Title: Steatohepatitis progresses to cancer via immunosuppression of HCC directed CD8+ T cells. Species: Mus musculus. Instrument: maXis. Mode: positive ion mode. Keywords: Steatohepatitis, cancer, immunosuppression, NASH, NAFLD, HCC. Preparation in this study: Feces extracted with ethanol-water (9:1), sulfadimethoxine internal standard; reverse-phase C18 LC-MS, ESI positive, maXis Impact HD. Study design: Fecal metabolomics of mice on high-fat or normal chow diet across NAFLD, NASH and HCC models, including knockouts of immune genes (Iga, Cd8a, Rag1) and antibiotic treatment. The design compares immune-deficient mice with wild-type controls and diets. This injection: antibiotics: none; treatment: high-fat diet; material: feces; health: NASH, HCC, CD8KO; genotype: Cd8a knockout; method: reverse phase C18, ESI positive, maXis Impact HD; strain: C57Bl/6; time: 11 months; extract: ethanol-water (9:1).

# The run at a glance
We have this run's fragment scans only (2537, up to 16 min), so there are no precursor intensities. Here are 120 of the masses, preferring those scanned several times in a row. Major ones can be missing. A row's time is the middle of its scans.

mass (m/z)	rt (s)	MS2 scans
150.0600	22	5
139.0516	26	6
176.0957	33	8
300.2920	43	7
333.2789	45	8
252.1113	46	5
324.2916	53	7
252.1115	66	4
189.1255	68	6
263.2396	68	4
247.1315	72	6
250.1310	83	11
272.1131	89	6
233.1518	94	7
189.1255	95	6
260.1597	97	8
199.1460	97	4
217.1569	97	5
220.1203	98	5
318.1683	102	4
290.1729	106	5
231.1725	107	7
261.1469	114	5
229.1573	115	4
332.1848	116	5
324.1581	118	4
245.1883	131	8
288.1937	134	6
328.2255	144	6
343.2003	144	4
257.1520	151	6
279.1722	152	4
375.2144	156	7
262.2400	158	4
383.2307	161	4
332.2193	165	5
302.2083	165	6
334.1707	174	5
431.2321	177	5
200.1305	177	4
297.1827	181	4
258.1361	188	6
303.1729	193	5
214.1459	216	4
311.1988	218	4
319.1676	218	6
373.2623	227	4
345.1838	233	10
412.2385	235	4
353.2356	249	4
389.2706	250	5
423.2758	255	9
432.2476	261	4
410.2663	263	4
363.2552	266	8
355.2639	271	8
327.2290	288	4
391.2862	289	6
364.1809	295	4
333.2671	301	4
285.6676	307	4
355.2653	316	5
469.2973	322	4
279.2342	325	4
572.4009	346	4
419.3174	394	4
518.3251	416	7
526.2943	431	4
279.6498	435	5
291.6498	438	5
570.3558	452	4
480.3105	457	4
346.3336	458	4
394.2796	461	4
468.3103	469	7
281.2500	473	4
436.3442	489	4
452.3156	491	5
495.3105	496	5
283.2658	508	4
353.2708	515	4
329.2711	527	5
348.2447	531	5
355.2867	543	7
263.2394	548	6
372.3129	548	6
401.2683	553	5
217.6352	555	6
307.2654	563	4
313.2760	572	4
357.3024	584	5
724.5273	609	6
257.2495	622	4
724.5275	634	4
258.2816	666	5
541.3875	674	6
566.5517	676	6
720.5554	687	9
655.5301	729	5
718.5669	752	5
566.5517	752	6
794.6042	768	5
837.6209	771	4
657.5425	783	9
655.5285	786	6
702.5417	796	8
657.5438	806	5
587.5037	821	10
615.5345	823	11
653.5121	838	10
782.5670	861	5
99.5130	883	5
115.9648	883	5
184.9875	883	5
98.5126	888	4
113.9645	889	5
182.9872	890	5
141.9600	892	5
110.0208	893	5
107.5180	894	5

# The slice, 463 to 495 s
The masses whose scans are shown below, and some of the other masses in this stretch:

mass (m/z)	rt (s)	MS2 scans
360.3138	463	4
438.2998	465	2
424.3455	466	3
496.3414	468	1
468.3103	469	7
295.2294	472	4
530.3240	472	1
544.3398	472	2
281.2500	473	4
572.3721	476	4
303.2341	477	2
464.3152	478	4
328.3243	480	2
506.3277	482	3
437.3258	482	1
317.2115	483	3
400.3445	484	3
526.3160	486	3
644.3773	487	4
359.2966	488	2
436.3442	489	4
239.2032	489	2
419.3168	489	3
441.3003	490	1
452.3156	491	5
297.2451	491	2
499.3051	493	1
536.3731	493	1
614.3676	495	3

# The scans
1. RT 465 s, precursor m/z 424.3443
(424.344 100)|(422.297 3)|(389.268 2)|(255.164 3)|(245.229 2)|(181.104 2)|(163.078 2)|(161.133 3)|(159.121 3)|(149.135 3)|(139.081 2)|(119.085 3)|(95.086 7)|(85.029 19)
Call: Ion formula probably C25H46NO4+. (p = 0.57). Likely class: Fatty Acyls.
Annotated peaks:
85.029: C4H5O2+
95.086: C7H11+
119.085: C9H11+
161.133: C12H17+
245.229: C18H29+
424.344: precursor

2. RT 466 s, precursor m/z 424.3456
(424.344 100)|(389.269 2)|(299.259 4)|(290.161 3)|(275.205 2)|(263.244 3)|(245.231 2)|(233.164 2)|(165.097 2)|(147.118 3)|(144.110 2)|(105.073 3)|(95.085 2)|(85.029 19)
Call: Ion formula C25H46NO4+; adduct and structure open. This scan alone may not settle the call. (p = 0.96).
Annotated peaks:
85.029: C4H5O2+
95.085: C7H11+
147.118: C11H15+
299.259: C18H35O3+
424.344: precursor

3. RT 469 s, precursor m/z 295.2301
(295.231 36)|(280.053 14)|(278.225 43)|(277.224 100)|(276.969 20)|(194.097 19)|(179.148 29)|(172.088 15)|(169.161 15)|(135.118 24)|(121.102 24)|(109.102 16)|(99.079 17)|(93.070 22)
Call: Ion formula probably C18H31O3+.

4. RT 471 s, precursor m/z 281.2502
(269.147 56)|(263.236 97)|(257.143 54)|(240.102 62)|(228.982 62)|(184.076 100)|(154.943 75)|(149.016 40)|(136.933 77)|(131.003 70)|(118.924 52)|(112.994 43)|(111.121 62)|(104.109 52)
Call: Formula: undetermined. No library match.

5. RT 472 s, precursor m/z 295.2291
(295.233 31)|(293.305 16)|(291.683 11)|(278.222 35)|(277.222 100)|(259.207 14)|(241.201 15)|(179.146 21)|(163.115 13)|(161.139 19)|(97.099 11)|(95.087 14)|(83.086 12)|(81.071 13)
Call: Ion formula probably C18H31O3+.

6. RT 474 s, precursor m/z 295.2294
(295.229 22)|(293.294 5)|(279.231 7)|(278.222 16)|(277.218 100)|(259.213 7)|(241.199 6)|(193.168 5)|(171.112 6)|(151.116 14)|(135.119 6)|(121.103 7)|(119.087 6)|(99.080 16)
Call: C18H31O3+; most likely C18H30O3 as [M+H]+. No structure assigned. (p = 0.86).
Annotated peaks:
99.080: C6H11O+
119.087: C9H11+
121.103: C9H13+
277.218: C18H29O2+
295.229: precursor

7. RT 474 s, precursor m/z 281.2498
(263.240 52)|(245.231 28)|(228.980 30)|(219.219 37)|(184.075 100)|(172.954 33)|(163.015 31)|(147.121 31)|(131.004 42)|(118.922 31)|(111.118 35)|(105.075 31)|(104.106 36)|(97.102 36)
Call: Precursor loses H2O to 263.240. By mass alone: 111.118 C8H15+, 97.102 C7H13+. Formula: undetermined. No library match.

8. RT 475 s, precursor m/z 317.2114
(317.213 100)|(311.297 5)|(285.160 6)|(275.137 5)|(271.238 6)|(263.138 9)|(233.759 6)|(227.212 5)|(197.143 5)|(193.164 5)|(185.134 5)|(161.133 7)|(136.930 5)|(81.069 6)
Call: Ion formula probably C18H30NaO3+. This ion alone may not settle the call.

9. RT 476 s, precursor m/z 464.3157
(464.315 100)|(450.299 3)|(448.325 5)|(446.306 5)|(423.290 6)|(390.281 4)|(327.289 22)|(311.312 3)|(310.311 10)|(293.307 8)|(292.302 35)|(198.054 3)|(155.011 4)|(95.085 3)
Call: Tentatively the lipid LPE O-18:2 (C23H46NO6P, [M+H]+). This scan alone may not settle the call. (p = 0.69).
Annotated peaks:
95.085: C7H11+
155.011: C3H8O5P+
292.302: C20H38N+
310.311: C20H40NO+
327.289: C20H39O3+
390.281: C20H41NO4P+
423.290: C21H44O6P+
446.306: C23H45NO5P+
450.299: C22H45NO6P+
464.315: precursor

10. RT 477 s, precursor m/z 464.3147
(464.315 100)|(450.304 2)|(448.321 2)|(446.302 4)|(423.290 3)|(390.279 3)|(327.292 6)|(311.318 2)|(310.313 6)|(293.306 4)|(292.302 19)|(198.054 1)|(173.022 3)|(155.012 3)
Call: Tentatively the lipid LPE O-18:2 (C23H46NO6P, [M+H]+). (p = 0.56).
Annotated peaks:
173.022: C3H10O6P+
198.054: C5H13NO5P+
292.302: C20H38N+
310.313: C20H40NO+
327.292: C20H39O3+
390.279: C20H41NO4P+
423.290: C21H44O6P+
446.302: C23H45NO5P+
450.304: C22H45NO6P+
464.315: precursor

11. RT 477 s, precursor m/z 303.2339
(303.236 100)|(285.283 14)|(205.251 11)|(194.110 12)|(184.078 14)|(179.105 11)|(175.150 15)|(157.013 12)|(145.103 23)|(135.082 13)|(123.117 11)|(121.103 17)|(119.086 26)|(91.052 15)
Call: Ion formula probably C20H31O2+.

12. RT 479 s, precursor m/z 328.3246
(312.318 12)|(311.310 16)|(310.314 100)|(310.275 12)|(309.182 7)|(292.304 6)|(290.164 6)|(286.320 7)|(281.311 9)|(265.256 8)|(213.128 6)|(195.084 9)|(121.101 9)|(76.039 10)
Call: C20H42NO2+; most likely C20H41NO2 as [M+H]+. No structure assigned. This scan alone may not settle the call. (p = 0.76).
Annotated peaks:
76.039: C2H6NO2+
121.101: C9H13+
265.256: C18H33O+
310.314: C20H40NO+
Chance of each structure for C20H41NO2 [M+H]+:
N,N-Dimethylsphingosine, CCCCCCCCCCCCCC=CC(O)C(CO)N(C)C, p=0.13
2-(methylamino)nonadec-4-ene-1,3-diol, CCCCCCCCCCCCCCC=CC(O)C(CO)NC, p=0.04
something else, p=0.83

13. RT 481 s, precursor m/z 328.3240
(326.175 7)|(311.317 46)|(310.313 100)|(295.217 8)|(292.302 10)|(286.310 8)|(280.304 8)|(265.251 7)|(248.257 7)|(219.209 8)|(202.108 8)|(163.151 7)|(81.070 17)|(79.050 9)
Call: Ion formula probably C20H42NO2+. (p = 0.55).
Annotated peaks:
81.070: C6H9+
265.251: C18H33O+
280.304: C19H38N+
286.310: C18H40NO+
292.302: C20H38N+
310.313: C20H40NO+

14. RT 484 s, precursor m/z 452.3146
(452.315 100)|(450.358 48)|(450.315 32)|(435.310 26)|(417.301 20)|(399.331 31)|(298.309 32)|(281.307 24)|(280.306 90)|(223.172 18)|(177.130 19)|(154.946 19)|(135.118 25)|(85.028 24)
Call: Ion formula probably C22H47NO6P+. This scan alone may not settle the call.

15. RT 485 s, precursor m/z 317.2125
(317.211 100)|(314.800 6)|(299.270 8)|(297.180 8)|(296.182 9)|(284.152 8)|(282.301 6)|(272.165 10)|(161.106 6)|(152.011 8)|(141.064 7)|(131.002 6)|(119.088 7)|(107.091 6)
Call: Ion formula probably C20H29O3+.

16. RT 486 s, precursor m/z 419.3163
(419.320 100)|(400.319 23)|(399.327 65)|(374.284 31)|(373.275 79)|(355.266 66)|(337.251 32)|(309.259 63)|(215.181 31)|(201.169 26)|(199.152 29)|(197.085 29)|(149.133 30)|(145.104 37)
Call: Ion formula probably C26H43O4+. (p = 0.73). Likely class: Steroids and steroid derivatives.
Annotated peaks:
149.133: C11H17+
215.181: C16H23+
309.259: C23H33+
337.251: C24H33O+
355.266: C24H35O2+
373.275: C24H37O3+
419.320: precursor
Chance of each structure for C26H42O4 [M+H]+:
COC(=O)CCC(C)C1CCC2C3CCC4CC(O)CCC4(C)C3=CC(OC)C12C, p=0.14
COC(=O)CCC(C)C1CCC2C3CC4(C=CCCC12C)CCC(O)CC4CC3O, p=0.06
COC(=O)CCC(C)C1CCC2C1(C)CCC1C3(C)CCC(O)CC3CC3C(O)C312, p=0.05
something else, p=0.75

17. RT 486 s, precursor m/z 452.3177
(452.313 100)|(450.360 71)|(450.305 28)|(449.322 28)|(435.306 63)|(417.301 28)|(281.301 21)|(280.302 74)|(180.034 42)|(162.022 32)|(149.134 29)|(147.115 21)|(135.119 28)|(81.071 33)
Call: Ion formula probably C22H47NO6P+. This scan alone may not settle the call.

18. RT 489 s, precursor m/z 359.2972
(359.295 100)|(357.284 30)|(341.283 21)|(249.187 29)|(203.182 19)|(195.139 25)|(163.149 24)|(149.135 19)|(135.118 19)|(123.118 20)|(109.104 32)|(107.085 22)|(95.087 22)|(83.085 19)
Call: Ion formula probably C24H39O2+.

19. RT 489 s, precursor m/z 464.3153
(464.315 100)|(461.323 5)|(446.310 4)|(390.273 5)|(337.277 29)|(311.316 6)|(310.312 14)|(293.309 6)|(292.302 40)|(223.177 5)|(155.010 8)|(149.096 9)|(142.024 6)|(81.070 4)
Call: Tentatively the lipid LPE O-18:2 (C23H46NO6P, [M+H]+). (p = 0.54).
Annotated peaks:
81.070: C6H9+
149.096: C10H13O+
292.302: C20H38N+
310.312: C20H40NO+
337.277: C21H37O3+
464.315: precursor

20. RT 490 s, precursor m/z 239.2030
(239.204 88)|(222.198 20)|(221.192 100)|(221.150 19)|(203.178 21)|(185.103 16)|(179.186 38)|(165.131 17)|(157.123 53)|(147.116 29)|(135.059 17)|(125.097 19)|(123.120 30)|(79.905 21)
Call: Ion formula probably C15H27O2+.

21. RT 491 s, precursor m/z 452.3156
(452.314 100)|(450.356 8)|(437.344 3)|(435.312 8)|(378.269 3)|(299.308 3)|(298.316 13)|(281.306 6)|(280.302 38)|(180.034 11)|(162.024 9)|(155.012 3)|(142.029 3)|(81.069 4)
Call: C22H47NO6P+; most likely C22H46NO6P as [M+H]+. No structure assigned. (p = 0.85).
Annotated peaks:
280.302: C19H38N+
452.314: precursor

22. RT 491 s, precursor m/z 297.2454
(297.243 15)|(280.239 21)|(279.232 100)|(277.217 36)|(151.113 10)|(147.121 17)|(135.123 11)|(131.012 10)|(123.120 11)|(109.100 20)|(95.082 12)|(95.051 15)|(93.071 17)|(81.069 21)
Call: Ion formula probably C18H33O3+. (p = 0.72).
Annotated peaks:
81.069: C6H9+
93.071: C7H9+
151.113: C10H15O+
279.232: C18H31O2+
297.243: precursor

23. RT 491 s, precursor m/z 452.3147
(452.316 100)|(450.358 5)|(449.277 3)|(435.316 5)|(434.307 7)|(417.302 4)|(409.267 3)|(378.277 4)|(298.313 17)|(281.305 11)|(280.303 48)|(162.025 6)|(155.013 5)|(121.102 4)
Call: Likely the lipid LPE O-17:1 (C22H46NO6P, [M+H]+). (p = 0.84).
Annotated peaks:
121.102: C9H13+
280.303: C19H38N+
298.313: C19H40NO+
378.277: C19H41NO4P+
434.307: C22H45NO5P+
452.316: precursor

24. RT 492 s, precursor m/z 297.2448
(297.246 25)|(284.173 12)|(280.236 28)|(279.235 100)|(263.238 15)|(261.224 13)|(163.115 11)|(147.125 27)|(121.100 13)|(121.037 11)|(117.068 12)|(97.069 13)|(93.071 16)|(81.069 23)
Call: Ion formula probably C18H33O3+.

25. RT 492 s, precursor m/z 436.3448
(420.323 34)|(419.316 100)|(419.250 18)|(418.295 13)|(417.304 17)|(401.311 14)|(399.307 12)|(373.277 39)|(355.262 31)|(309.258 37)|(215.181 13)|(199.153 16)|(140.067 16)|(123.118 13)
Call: C26H46NO4+; most likely C26H42O4 as [M+NH4]+. No structure assigned. (p = 0.90). Likely class: Steroids and steroid derivatives.
Annotated peaks:
123.118: C9H15+
215.181: C16H23+
309.258: C23H33+
355.262: C24H35O2+
373.277: C24H37O3+
419.316: C26H43O4+
Chance of each structure for C26H42O4 [M+NH4]+:
CCOC(=O)CCC(C)C1CCC2C3CCC4CC(O)CCC4(C)C3CC(=O)C12C (in silico), p=0.20
CC(=O)OC1CCC2(C)C(CCC3C2CCC2(C)C(C(C)CCC(=O)O)CCC32)C1, p=0.03
something else, p=0.77

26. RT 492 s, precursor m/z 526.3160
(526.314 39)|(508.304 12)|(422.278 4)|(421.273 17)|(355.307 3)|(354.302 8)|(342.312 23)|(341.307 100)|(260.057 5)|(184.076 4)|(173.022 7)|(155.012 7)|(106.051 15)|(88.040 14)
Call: Likely the lipid LPS 18:0 (C24H48NO9P, [M+H]+). (p = 0.77).
Annotated peaks:
88.040: C3H6NO2+
106.051: C3H8NO3+
173.022: C3H10O6P+
184.076: C12H10NO+
341.307: C21H41O3+
354.302: C21H40NO3+
421.273: C21H42O6P+
508.304: C24H47NO8P+
526.314: precursor

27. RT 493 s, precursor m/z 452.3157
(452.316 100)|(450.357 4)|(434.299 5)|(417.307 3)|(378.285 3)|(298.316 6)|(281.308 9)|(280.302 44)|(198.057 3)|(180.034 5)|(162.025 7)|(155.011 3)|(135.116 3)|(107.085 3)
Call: C22H47NO6P+; most likely C22H46NO6P as [M+H]+. No structure assigned. (p = 0.87).
Annotated peaks:
107.085: C8H11+
135.116: C10H15+
155.011: C3H8O5P+
280.302: C19H38N+
452.316: precursor

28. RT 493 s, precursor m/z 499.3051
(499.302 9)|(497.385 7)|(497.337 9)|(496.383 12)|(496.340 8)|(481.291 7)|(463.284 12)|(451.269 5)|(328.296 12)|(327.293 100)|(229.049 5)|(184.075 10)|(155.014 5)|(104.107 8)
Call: Likely the lipid LPG 17:0 (C23H47O9P, [M+H]+). (p = 0.74).
Annotated peaks:
327.293: C20H39O3+
463.284: C23H44O7P+
481.291: C23H46O8P+
499.302: precursor

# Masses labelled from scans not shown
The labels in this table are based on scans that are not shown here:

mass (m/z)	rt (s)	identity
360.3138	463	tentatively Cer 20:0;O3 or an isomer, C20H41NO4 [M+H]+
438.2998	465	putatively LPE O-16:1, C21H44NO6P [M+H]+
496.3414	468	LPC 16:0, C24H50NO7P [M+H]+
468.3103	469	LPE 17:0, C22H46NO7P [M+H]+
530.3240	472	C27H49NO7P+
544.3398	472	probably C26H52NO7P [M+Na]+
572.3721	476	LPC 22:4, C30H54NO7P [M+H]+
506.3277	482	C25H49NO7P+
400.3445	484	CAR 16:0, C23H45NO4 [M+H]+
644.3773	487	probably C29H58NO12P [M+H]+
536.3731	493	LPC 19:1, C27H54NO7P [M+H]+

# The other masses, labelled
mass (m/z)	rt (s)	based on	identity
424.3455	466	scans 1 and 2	tentatively C25H46NO4+
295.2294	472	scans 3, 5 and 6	probably C18H30O3 [M+H]+
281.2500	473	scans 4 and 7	unknown
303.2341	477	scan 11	tentatively C20H31O2+
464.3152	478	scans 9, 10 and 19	tentatively LPE O-18:2, C23H46NO6P [M+H]+
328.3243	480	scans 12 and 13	probably C20H41NO2 [M+H]+
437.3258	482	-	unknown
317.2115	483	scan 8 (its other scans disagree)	tentatively C18H30NaO3+
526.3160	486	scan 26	likely LPS 18:0, C24H48NO9P [M+H]+
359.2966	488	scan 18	tentatively C24H39O2+
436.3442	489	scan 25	probably C26H42O4 [M+NH4]+
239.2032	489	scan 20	tentatively C15H27O2+
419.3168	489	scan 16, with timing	probably [M+H]+ of the molecule that gives 436.3442 (C26H42O4)
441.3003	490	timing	probably [M+Na]+ of the molecule that gives 436.3442 (C26H42O4)
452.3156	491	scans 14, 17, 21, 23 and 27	likely LPE O-17:1, C22H46NO6P [M+H]+
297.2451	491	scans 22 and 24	tentatively C18H33O3+
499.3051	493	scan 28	likely LPG 17:0, C23H47O9P [M+H]+
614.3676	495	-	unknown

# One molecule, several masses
- At 489 s, 3 masses probably come from one molecule, C26H42O4: 436.3442 [M+NH4]+, 419.3168 [M+H]+ and 441.3003 [M+Na]+.